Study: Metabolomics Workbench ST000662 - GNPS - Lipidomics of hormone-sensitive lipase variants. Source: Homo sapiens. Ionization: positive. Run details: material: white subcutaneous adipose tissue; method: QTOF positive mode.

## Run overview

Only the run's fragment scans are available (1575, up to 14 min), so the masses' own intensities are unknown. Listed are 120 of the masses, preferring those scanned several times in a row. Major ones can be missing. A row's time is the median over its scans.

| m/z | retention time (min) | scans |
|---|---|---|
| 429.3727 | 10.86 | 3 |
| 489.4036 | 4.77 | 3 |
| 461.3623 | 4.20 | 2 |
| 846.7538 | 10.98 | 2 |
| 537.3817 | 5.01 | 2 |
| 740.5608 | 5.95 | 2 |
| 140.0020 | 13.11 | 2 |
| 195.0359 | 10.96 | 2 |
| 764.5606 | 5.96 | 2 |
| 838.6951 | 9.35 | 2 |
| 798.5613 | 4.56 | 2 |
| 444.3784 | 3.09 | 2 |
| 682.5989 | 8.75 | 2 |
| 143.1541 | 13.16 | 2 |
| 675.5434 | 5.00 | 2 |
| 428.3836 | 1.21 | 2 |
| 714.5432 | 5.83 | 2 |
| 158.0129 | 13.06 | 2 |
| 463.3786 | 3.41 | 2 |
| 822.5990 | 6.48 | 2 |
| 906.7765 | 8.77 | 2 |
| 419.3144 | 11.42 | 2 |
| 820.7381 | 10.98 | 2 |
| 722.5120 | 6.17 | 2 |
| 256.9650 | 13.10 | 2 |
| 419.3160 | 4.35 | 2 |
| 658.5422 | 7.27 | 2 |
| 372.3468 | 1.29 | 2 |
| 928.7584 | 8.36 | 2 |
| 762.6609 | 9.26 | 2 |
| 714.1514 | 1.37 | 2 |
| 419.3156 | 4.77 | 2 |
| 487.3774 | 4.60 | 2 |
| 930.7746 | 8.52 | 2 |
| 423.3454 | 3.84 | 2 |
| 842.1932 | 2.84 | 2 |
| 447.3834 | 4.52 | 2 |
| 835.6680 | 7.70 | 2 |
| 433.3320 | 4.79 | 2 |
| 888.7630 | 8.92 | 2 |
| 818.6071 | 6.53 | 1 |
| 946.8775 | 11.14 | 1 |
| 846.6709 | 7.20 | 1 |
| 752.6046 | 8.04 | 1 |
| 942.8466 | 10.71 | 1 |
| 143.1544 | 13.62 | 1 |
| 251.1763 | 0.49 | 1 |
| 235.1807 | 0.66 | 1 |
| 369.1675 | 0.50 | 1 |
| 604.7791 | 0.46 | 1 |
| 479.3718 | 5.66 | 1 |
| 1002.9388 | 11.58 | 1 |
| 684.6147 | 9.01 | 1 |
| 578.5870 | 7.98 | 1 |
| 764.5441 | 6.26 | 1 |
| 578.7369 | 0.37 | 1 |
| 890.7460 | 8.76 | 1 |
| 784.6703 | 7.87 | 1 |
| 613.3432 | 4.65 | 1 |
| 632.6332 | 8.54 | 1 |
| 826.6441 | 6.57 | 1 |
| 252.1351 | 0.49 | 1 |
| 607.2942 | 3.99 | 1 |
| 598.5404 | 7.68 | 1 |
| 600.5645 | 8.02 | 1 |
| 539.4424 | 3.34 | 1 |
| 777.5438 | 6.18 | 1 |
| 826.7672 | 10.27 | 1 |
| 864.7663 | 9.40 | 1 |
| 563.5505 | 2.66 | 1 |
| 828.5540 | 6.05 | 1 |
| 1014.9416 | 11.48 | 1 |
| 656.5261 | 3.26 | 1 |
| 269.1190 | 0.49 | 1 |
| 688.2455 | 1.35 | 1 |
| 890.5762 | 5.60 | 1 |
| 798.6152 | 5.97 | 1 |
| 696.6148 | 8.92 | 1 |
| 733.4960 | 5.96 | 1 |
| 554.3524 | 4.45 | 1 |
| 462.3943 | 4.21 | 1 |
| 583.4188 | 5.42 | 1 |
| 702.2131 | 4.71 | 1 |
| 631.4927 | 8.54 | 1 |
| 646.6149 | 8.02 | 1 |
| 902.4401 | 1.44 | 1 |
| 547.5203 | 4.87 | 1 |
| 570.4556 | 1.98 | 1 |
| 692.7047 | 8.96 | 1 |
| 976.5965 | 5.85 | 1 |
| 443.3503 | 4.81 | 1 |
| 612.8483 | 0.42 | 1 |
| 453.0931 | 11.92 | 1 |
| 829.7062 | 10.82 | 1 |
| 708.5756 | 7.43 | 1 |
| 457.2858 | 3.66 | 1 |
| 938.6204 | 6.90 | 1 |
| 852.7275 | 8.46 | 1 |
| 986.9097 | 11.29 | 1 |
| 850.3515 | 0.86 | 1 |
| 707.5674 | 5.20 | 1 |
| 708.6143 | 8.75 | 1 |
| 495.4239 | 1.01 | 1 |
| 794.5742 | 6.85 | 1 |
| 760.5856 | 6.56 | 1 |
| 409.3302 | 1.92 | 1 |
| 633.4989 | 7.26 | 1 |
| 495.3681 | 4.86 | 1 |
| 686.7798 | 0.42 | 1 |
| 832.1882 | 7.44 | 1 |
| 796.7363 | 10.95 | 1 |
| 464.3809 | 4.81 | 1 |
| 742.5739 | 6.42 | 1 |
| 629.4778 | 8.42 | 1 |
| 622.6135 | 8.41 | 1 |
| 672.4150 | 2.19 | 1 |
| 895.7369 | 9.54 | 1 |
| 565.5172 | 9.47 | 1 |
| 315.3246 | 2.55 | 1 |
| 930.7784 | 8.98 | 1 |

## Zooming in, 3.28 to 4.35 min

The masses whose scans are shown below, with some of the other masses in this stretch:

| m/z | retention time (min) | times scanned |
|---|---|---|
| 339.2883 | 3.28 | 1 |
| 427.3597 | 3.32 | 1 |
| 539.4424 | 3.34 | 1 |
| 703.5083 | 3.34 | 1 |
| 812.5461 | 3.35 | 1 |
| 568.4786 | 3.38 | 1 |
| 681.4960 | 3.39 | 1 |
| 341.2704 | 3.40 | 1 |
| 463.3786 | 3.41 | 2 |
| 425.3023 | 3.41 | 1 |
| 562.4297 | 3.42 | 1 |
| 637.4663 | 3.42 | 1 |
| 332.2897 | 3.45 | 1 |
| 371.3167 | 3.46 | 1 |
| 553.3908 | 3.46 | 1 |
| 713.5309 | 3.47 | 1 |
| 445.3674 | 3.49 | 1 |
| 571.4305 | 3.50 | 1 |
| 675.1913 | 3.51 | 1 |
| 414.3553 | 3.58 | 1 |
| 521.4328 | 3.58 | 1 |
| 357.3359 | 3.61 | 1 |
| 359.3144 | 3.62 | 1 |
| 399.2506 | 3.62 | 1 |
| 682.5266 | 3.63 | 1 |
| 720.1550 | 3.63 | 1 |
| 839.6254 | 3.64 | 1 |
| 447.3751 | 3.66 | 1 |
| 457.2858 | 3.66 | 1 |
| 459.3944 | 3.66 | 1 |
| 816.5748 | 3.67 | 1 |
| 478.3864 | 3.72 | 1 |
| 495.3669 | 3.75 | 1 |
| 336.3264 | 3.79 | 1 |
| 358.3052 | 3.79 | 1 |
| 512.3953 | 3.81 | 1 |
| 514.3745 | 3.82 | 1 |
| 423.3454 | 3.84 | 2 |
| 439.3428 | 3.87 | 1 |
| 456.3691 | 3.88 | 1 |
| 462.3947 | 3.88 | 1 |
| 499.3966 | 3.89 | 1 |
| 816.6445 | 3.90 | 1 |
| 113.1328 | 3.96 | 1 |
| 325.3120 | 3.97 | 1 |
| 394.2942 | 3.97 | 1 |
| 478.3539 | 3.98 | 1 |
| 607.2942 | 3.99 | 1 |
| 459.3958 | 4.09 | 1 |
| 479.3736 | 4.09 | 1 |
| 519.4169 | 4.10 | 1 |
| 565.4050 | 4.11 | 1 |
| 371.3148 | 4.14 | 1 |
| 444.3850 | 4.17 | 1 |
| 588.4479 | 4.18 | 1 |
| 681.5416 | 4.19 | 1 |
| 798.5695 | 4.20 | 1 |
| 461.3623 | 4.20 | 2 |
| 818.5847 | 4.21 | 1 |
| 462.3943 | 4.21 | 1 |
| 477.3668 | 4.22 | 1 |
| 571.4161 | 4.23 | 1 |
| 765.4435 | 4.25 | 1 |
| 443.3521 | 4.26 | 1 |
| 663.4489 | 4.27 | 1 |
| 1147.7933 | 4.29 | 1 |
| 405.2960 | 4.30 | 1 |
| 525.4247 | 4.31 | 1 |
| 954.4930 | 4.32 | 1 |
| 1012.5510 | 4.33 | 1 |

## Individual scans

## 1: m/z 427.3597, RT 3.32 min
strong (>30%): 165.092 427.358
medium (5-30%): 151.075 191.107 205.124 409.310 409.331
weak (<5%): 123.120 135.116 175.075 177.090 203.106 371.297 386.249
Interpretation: The ion is C29H47O2+. May be an in-source fragment. Confidence 0.96.
Fragment ions: 151.075 C9H11O2+; 165.092 C10H13O2+; 175.075 C11H11O2+; 191.107 C12H15O2+; 203.106 C13H15O2+; 205.124 C13H17O2+; 371.297 C25H39O2+ (loss of C4H8); 427.358 C29H47O2+ (precursor)

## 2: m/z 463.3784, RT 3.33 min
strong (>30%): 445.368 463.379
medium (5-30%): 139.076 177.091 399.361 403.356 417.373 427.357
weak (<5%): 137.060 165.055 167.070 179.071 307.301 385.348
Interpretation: Likely formula C29H50O4 ([M+H]+, ion C29H51O4+). Confidence 0.87.
Fragment ions: 139.076 C8H11O2+; 165.055 C9H9O3+; 167.070 C9H11O3+; 177.091 C11H13O2+; 399.361 C28H47O+ (loss of CH2O2 + H2O); 403.356 C27H47O2+ (loss of C2H4O2); 417.373 C28H49O2+ (loss of CH2O2); 427.357 C29H47O2+ (loss of 2 H2O); 445.368 C29H49O3+ (loss of H2O); 463.379 C29H51O4+ (precursor)
Ranked candidates for C29H50O4 [M+H]+: CC1=C(C)C(=O)C2(CCC(C)(O)CCCC(C)CCCC(C)CCCC(C)C)OC2(C)C1=O, p=12%; Alpha-Tocospiro A, CC(=O)C1(O)C(C)=C(C)C(=O)C12CCC(C)(CCCC(C)CCCC(C)CCCC(C)C)O2, p=11%; CC1=C(CCC(C)(O)CCCC(C)CCCC(C)CCCC(C)C)C(=O)C2(C)OC2(C)C1=O, p=11%; CC(=O)C12OC(C)(CCCC(C)CCCC(C)CCCC(C)C)CCC1(O)C(=O)C(C)=C2C, p=5%; CC1=C2CCC(C)(CCCC(C)CCCC(C)CCCC(C)C)OC23OC3(C)C(C)(O)C1=O, p=3%; none of these, p=58%

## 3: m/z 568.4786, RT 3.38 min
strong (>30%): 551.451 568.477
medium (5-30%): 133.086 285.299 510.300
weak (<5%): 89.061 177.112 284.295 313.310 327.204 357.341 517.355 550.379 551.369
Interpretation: Tentative composition C30H66NO8+. The call may need more than this one scan. Confidence 0.76.
Fragment ions: 284.295 C18H38NO+; 327.204 C14H31O8+; 551.451 C30H63O8+ (loss of NH3); 568.477 C30H66NO8+ (precursor)
Ranked candidates for C30H62O8 [M+NH4]+: CCCCCCCCCCCCCCCCOCCOCCOCCOCCOCCOCCOCCO, p=34%; none of these, p=66%

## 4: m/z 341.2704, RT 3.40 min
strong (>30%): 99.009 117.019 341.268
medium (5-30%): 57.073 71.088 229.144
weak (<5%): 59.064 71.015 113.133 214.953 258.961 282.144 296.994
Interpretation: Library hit: 2-Butenedioic acid (2Z)-, dioctyl ester; C20H36O4; [M+H]+; CCCCCCCCOC(=O)C=CC(=O)OCCCCCCCC. Compound class: Fatty Acyls.
Fragment ions: 113.133 C8H17+ from *CCCCCCCC; 117.019 C4H5O4+; 229.144 C12H21O4+ from *OC(=O)C=CC(=O)OCCCCCCCC; 341.268 C20H37O4+ (precursor)

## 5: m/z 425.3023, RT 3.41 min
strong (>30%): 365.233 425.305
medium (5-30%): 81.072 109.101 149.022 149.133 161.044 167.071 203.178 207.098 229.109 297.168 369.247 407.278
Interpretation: By mass alone: 149.133 C11H17+, 109.101 C8H13+. Formula: undetermined. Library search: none.

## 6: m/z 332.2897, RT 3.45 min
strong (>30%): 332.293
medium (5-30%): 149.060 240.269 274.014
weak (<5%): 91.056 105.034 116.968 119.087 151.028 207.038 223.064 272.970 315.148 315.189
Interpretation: By mass alone: 119.087 C9H11+. Formula: undetermined. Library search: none.

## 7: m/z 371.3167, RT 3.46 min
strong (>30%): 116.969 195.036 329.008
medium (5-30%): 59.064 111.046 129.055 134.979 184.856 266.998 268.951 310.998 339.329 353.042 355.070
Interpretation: Tentative composition C22H43O4+. The call may need more than this one scan. Much of the strong signal is not assigned to this ion.

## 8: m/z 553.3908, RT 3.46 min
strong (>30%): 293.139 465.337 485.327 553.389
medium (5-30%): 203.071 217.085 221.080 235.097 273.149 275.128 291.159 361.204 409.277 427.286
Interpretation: Likely formula C35H52O5 ([M+H]+, ion C35H53O5+). Confidence 0.92. Likely class: Prenol lipids.
Fragment ions: 203.071 C12H11O3+; 217.085 C13H13O3+; 221.080 C12H13O4+; 235.097 C13H15O4+; 273.149 C17H21O3+; 275.128 C16H19O4+; 291.159 C17H23O4+; 293.139 C16H21O5+; 409.277 C27H37O3+; 427.286 C27H39O4+; 465.337 C31H45O3+ (loss of C4H8O2); 485.327 C30H45O5+ (loss of C5H8); 553.389 C35H53O5+ (precursor)
Ranked candidates for C35H52O5 [M+H]+: CC(C)=CCCC1(C)C(CC=C(C)C)CC2(CC=C(C)C)C(=O)C(C(=O)C(C)C)=C3OC(C(C)(C)O)CC31C2=O, p=10%; 8-Hydroxyhyperforin 8,1-hemiacetal, CC(C)=CCCC1(C)C(CC=C(C)C)CC2(CC=C(C)C)C(=O)C3(CC=C(C)C)OC2(O)C1(C(=O)C(C)C)C3=O, p=6%; CC(C)=CCCC1(C)C(CC=C(C)C)CC2(CC=C(C)C)C(=O)C3=C(OC(C)(C)C(O)C3)C1(C(=O)C(C)C)C2=O, p=5%; CC(C)=CCCC1(C)C(CC=C(C)C)CC2(CC=C(C)C)C(=O)C1(C(=O)C(C)C)C(=O)C1=C2OC(C(C)(C)O)C1, p=5%; furohyperforin, CC(C)=CCCC1(C)C(CC=C(C)C)CC23CC(C(C)(C)O)OC2=C(CC=C(C)C)C(=O)C1(C(=O)C(C)C)C3=O, p=5%; none of these, p=69%

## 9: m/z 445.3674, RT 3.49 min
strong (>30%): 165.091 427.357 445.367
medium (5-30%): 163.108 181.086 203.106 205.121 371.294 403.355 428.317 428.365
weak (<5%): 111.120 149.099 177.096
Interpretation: The ion is C29H49O3+. Confidence 1.00. Likely class: Prenol lipids.
Fragment ions: 165.091 C10H13O2+; 181.086 C10H13O3+; 203.106 C13H15O2+; 371.294 C25H39O2+ (loss of C4H10O); 427.357 C29H47O2+ (loss of H2O); 428.365 C29H48O2+•; 445.367 C29H49O3+ (precursor)
Ranked candidates for C29H48O3 [M+H]+: Cc1c(C)c2c(c(C)c1O)CCC(C)(CCCC(C)CCCC(C)CCCC(C)C=O)O2 (in silico), p=9%; CC(C)=CCCC(C)CCCC(C)CCCC(C)(O)CCC1=C(C)C(=O)C(C)=C(C)C1=O, p=3%; none of these, p=88%

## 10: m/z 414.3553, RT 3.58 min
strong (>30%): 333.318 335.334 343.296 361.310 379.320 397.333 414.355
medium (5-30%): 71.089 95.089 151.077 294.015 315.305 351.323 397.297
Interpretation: Likely formula C24H44O4 ([M+NH4]+, ion C24H48NO4+). Confidence 0.94.
Fragment ions: 151.077 C9H11O2+; 315.305 C23H39+; 333.318 C23H41O+; 361.310 C24H41O2+ (loss of 2 H2O + NH3); 379.320 C24H43O3+ (loss of H2O + NH3); 397.333 C24H45O4+ (loss of NH3); 414.355 C24H48NO4+ (precursor)

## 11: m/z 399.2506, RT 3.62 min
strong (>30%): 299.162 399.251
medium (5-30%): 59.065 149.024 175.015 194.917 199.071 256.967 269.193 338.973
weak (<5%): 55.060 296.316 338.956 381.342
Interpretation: [M+H]+ of C18H39O7P; a weak lead is Tri(butoxyethyl)phosphate, CCCCOCCOP(=O)(OCCOCCCC)OCCOCCCC or something close to it.

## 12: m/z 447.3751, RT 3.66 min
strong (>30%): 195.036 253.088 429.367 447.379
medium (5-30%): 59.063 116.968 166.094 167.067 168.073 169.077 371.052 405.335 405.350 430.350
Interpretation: Neutral losses: NH3 to 430.350, H2O to 429.367. Formula: undetermined. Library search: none.

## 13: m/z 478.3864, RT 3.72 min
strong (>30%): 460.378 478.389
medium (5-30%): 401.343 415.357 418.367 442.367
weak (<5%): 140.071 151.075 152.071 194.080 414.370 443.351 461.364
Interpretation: Tentative composition C29H52NO4+. Confidence 0.74.
Fragment ions: 152.071 C8H10NO2+; 401.343 C27H45O2+ (loss of C2H7NO2); 415.357 C28H47O2+ (loss of CH5NO2); 418.367 C27H48NO2+ (loss of C2H4O2); 442.367 C29H48NO2+ (loss of 2 H2O); 460.378 C29H50NO3+ (loss of H2O); 478.389 C29H52NO4+ (precursor)

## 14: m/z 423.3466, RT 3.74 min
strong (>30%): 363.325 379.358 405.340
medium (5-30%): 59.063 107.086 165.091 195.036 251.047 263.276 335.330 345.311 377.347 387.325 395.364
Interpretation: The ion is C26H47O4+. Confidence 0.96.
Fragment ions: 107.086 C8H11+; 165.091 C10H13O2+; 335.330 C23H43O+ (loss of C3H4O3); 363.325 C24H43O2+ (loss of C2H4O2); 379.358 C25H47O2+ (loss of CO2); 387.325 C26H43O2+ (loss of 2 H2O); 405.340 C26H45O3+ (loss of H2O)

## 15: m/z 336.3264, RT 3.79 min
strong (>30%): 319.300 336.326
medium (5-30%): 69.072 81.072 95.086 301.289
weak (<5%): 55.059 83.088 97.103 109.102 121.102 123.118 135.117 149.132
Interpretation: The ion is C22H42NO+. Confidence 0.99.
Fragment ions: 95.086 C7H11+; 109.102 C8H13+; 121.102 C9H13+; 123.118 C9H15+; 135.117 C10H15+; 149.132 C11H17+; 301.289 C22H37+ (loss of H2O + NH3); 319.300 C22H39O+ (loss of NH3); 336.326 C22H42NO+ (precursor)

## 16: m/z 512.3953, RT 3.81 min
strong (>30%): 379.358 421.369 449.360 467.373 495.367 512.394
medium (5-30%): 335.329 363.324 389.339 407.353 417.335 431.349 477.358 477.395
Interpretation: Likely formula C29H50O6 ([M+NH4]+, ion C29H54NO6+). Confidence 0.87.
Fragment ions: 335.329 C23H43O+; 363.324 C24H43O2+; 379.358 C25H47O2+; 407.353 C26H47O3+; 417.335 C27H45O3+; 421.369 C27H49O3+ (loss of C2H5NO3); 449.360 C28H49O4+ (loss of CH5NO2); 467.373 C28H51O5+ (loss of CH3NO); 477.358 C29H49O5+ (loss of H2O + NH3); 495.367 C29H51O6+ (loss of NH3); 512.394 C29H54NO6+ (precursor)

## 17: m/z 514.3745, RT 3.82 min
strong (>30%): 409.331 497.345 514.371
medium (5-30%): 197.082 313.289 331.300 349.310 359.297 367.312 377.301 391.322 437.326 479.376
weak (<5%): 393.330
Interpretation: Formula: undetermined. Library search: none.

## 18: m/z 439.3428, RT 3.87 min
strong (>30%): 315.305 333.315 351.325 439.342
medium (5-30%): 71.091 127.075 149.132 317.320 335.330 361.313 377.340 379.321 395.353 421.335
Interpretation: The ion is C26H47O5+. Confidence 0.93.
Fragment ions: 127.075 C7H11O2+; 149.132 C11H17+; 315.305 C23H39+; 317.320 C23H41+; 333.315 C23H41O+; 335.330 C23H43O+; 351.325 C23H43O2+ (loss of C3H4O3); 361.313 C24H41O2+ (loss of C2H6O3); 377.340 C25H45O2+ (loss of CH2O3); 379.321 C24H43O3+ (loss of C2H4O2); 395.353 C25H47O3+ (loss of CO2); 421.335 C26H45O4+ (loss of H2O); 439.342 C26H47O5+ (precursor)

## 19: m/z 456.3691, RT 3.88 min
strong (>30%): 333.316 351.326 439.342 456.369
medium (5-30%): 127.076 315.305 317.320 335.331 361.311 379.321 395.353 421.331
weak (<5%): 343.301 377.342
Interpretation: Likely formula C26H46O5 ([M+NH4]+, ion C26H50NO5+). Confidence 0.99.
Fragment ions: 127.076 C7H11O2+; 315.305 C23H39+; 317.320 C23H41+; 333.316 C23H41O+; 335.331 C23H43O+; 343.301 C24H39O+; 351.326 C23H43O2+; 361.311 C24H41O2+; 379.321 C24H43O3+ (loss of C2H7NO2); 395.353 C25H47O3+ (loss of CH3NO2); 421.331 C26H45O4+ (loss of H2O + NH3); 439.342 C26H47O5+ (loss of NH3); 456.369 C26H50NO5+ (precursor)
Ranked candidates for C26H46O5 [M+NH4]+: CCCCCCCCCCCCCCCCCC=C1CC(CO)(COC(C)=O)OC1=O, p=46%; none of these, p=54%

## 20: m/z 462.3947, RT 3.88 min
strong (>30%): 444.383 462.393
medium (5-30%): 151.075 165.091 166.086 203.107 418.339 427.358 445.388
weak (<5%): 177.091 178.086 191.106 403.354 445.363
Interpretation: Tentative composition C29H52NO3+. Confidence 0.67.
Fragment ions: 151.075 C9H11O2+; 165.091 C10H13O2+; 166.086 C9H12NO2+; 177.091 C11H13O2+; 203.107 C13H15O2+; 427.358 C29H47O2+ (loss of H2O + NH3); 444.383 C29H50NO2+ (loss of H2O); 462.393 C29H52NO3+ (precursor)

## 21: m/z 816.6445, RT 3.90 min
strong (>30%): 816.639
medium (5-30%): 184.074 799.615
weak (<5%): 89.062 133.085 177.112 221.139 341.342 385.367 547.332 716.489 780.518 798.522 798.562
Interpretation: Fragments are those of a phosphatidylcholine. Mass fits PC 38:1, C46H90NO8P, as [M+H]+.
Fragment ions: 184.074 C5H15NO4P+; 341.342 C22H45O2+; 385.367 C24H49O3+; 816.639 C46H91NO8P+ (precursor)

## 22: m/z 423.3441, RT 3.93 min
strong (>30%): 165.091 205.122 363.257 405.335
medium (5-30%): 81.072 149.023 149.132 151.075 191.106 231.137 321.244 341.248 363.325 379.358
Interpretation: Tentative composition C26H47O4+. A better scan would help confirm this. Confidence 0.71.
Fragment ions: 149.132 C11H17+; 151.075 C9H11O2+; 165.091 C10H13O2+; 191.106 C12H15O2+; 205.122 C13H17O2+; 231.137 C15H19O2+; 321.244 C20H33O3+; 363.325 C24H43O2+ (loss of C2H4O2); 379.358 C25H47O2+ (loss of CO2); 405.335 C26H45O3+ (loss of H2O)

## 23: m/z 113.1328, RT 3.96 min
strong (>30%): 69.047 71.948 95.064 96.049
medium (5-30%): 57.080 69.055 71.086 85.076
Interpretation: Neutral losses: C3H6 to 71.086. By mass alone: 71.086 C5H11+. Formula: undetermined. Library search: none.

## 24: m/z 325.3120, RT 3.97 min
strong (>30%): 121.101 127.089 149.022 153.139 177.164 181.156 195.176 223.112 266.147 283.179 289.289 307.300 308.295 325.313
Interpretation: By mass alone: 121.101 C9H13+. Formula: undetermined. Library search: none.

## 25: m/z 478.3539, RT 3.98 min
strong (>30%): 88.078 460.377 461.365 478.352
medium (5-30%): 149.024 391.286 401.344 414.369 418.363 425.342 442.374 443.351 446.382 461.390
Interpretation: Tentative composition C28H48NO5+.

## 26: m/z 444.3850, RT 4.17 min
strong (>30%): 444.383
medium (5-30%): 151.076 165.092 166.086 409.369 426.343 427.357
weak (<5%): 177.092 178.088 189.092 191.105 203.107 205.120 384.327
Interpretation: Tentative composition C29H50NO2+. Confidence 0.54.
Fragment ions: 151.076 C9H11O2+; 166.086 C9H12NO2+; 177.092 C11H13O2+; 189.092 C12H13O2+; 203.107 C13H15O2+; 384.327 C26H42NO+ (loss of C3H8O); 409.369 C29H47N+•; 427.357 C29H47O2+ (loss of NH3); 444.383 C29H50NO2+ (precursor)

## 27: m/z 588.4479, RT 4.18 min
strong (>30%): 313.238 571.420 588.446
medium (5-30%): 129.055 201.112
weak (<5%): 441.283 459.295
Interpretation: Likely formula C32H58O8 ([M+NH4]+, ion C32H62NO8+). Confidence 0.93.
Fragment ions: 129.055 C6H9O3+; 201.112 C10H17O4+; 313.238 C18H33O4+; 571.420 C32H59O8+ (loss of NH3); 588.446 C32H62NO8+ (precursor)

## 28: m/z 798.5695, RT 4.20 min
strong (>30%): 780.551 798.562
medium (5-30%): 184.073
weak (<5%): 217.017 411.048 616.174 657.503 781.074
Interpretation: Likely the lipid PC 36:4;O (C44H80NO9P, [M+H]+). Confidence 0.80.
Fragment ions: 184.073 C5H15NO4P+; 780.551 C44H79NO8P+ (loss of H2O); 798.562 C44H81NO9P+ (precursor)

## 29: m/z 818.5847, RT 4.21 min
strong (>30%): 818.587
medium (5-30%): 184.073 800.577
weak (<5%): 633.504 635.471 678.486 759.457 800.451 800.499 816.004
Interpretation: Likely formula C44H84NO10P ([M+H]+, ion C44H85NO10P+). Confidence 0.78. Likely class: Glycerophospholipids.
Fragment ions: 184.073 C5H15NO4P+; 800.577 C44H83NO9P+ (loss of H2O); 818.587 C44H85NO10P+ (precursor)

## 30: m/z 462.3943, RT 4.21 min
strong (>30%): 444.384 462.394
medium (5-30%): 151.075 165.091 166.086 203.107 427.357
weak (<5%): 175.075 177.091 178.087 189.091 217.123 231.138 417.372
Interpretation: Tentative composition C29H52NO3+. Confidence 0.67.
Fragment ions: 151.075 C9H11O2+; 165.091 C10H13O2+; 166.086 C9H12NO2+; 203.107 C13H15O2+; 427.357 C29H47O2+ (loss of H2O + NH3); 444.384 C29H50NO2+ (loss of H2O); 462.394 C29H52NO3+ (precursor)

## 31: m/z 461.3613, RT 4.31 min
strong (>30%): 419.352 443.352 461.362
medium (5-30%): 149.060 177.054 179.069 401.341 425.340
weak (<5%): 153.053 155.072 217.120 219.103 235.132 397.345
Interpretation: Likely formula C29H48O4 ([M+H]+, ion C29H49O4+). Confidence 0.82.
Fragment ions: 149.060 C9H9O2+; 177.054 C10H9O3+; 219.103 C13H15O3+; 397.345 C28H45O+ (loss of CH2O2 + H2O); 401.341 C27H45O2+ (loss of C2H4O2); 419.352 C27H47O3+ (loss of C2H2O); 425.340 C29H45O2+ (loss of 2 H2O); 443.352 C29H47O3+ (loss of H2O); 461.362 C29H49O4+ (precursor)
Ranked candidates for C29H48O4 [M+H]+: Cc1c(O)c(C)c(C(=O)O)c2c1CCC(C)(CCCC(C)CCCC(C)CCCC(C)C)O2, p=6%; Cc1c(C)c2c(c(C(=O)O)c1O)CCC(C)(CCCC(C)CCCC(C)CCCC(C)C)O2, p=5%; none of these, p=89%

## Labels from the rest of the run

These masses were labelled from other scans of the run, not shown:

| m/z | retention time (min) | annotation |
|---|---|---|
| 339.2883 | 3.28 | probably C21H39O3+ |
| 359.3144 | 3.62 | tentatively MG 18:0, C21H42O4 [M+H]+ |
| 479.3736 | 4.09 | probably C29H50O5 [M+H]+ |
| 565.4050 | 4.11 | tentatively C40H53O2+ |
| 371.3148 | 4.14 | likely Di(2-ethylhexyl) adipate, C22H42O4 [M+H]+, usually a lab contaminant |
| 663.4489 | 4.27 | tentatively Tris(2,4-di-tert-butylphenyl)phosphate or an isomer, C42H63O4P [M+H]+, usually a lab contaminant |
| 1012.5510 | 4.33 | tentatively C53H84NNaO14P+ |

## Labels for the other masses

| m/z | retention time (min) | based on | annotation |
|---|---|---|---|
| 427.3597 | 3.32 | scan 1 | C29H47O2+ |
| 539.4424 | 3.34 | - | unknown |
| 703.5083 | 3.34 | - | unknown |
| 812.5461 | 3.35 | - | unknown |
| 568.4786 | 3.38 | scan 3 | tentatively C30H66NO8+ |
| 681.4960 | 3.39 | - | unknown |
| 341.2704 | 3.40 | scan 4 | putatively 2-Butenedioic acid (2Z)-, dioctyl ester, C20H36O4 [M+H]+, usually a lab contaminant |
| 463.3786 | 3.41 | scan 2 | probably C29H50O4 [M+H]+ |
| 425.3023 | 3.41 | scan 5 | unknown |
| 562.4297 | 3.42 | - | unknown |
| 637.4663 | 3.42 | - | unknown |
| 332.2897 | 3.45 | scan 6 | unknown |
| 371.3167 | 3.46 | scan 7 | tentatively C22H43O4+ (the spectrum may be mixed) |
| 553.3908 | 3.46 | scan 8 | probably C35H52O5 [M+H]+ |
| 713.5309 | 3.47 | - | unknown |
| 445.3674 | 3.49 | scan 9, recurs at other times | C29H49O3+ (perhaps background, or a peak's tail) |
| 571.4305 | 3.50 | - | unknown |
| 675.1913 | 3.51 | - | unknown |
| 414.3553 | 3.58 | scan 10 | probably C24H44O4 [M+NH4]+ |
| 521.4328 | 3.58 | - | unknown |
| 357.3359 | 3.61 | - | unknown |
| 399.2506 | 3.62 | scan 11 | tentatively Tri(butoxyethyl)phosphate or an isomer, C18H39O7P [M+H]+, usually a lab contaminant |
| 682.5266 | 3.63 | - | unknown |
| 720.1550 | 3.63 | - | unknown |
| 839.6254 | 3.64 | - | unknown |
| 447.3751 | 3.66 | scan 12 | unknown |
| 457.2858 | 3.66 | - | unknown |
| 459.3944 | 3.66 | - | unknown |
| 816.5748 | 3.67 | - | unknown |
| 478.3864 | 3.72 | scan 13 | tentatively C29H52NO4+ |
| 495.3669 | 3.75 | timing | probably [M+H]+ of the molecule that gives 512.3953 (C29H50O6) |
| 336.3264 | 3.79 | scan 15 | C22H42NO+ |
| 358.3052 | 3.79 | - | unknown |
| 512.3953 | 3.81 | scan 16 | probably C29H50O6 [M+NH4]+ |
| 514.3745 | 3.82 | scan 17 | unknown |
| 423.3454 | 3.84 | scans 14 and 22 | C26H47O4+ |
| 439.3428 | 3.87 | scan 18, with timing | probably [M+H]+ of the molecule that gives 456.3691 (C26H46O5) |
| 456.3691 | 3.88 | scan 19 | probably C26H46O5 [M+NH4]+ |
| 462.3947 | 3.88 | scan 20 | tentatively C29H52NO3+ |
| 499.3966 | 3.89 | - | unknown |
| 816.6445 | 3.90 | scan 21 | PC 38:1, C46H90NO8P [M+H]+ |
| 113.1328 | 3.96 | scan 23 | unknown |
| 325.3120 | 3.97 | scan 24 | unknown |
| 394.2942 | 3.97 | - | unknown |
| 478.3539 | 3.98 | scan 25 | tentatively C28H48NO5+ |
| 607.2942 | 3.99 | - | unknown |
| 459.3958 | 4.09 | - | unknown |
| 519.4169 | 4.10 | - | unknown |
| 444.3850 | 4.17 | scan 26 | tentatively C29H50NO2+ |
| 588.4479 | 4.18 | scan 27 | probably C32H58O8 [M+NH4]+ |
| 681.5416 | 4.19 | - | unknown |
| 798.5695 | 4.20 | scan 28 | likely PC 36:4;O, C44H80NO9P [M+H]+ |
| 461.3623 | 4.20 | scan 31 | probably C29H48O4 [M+H]+ |
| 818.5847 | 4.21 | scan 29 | probably C44H84NO10P [M+H]+ |
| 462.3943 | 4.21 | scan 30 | tentatively C29H52NO3+ |
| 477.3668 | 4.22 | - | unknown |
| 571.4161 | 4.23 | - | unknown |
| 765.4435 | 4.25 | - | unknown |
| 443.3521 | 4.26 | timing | probably [M+H-H2O]+ of the molecule that gives 461.3623 (C29H48O4) |
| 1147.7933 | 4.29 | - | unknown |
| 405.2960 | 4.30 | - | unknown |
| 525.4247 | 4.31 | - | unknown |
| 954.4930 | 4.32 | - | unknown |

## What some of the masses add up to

- At 3.81 min, 2 masses probably come from one molecule, C29H50O6: 512.3953 [M+NH4]+ and 495.3669 [M+H]+.
- At 3.88 min, 2 masses probably come from one molecule, C26H46O5: 456.3691 [M+NH4]+ and 439.3428 [M+H]+.
- At 4.20 min, 2 masses probably come from one molecule, C29H48O4: 461.3623 [M+H]+ and 443.3521 [M+H-H2O]+.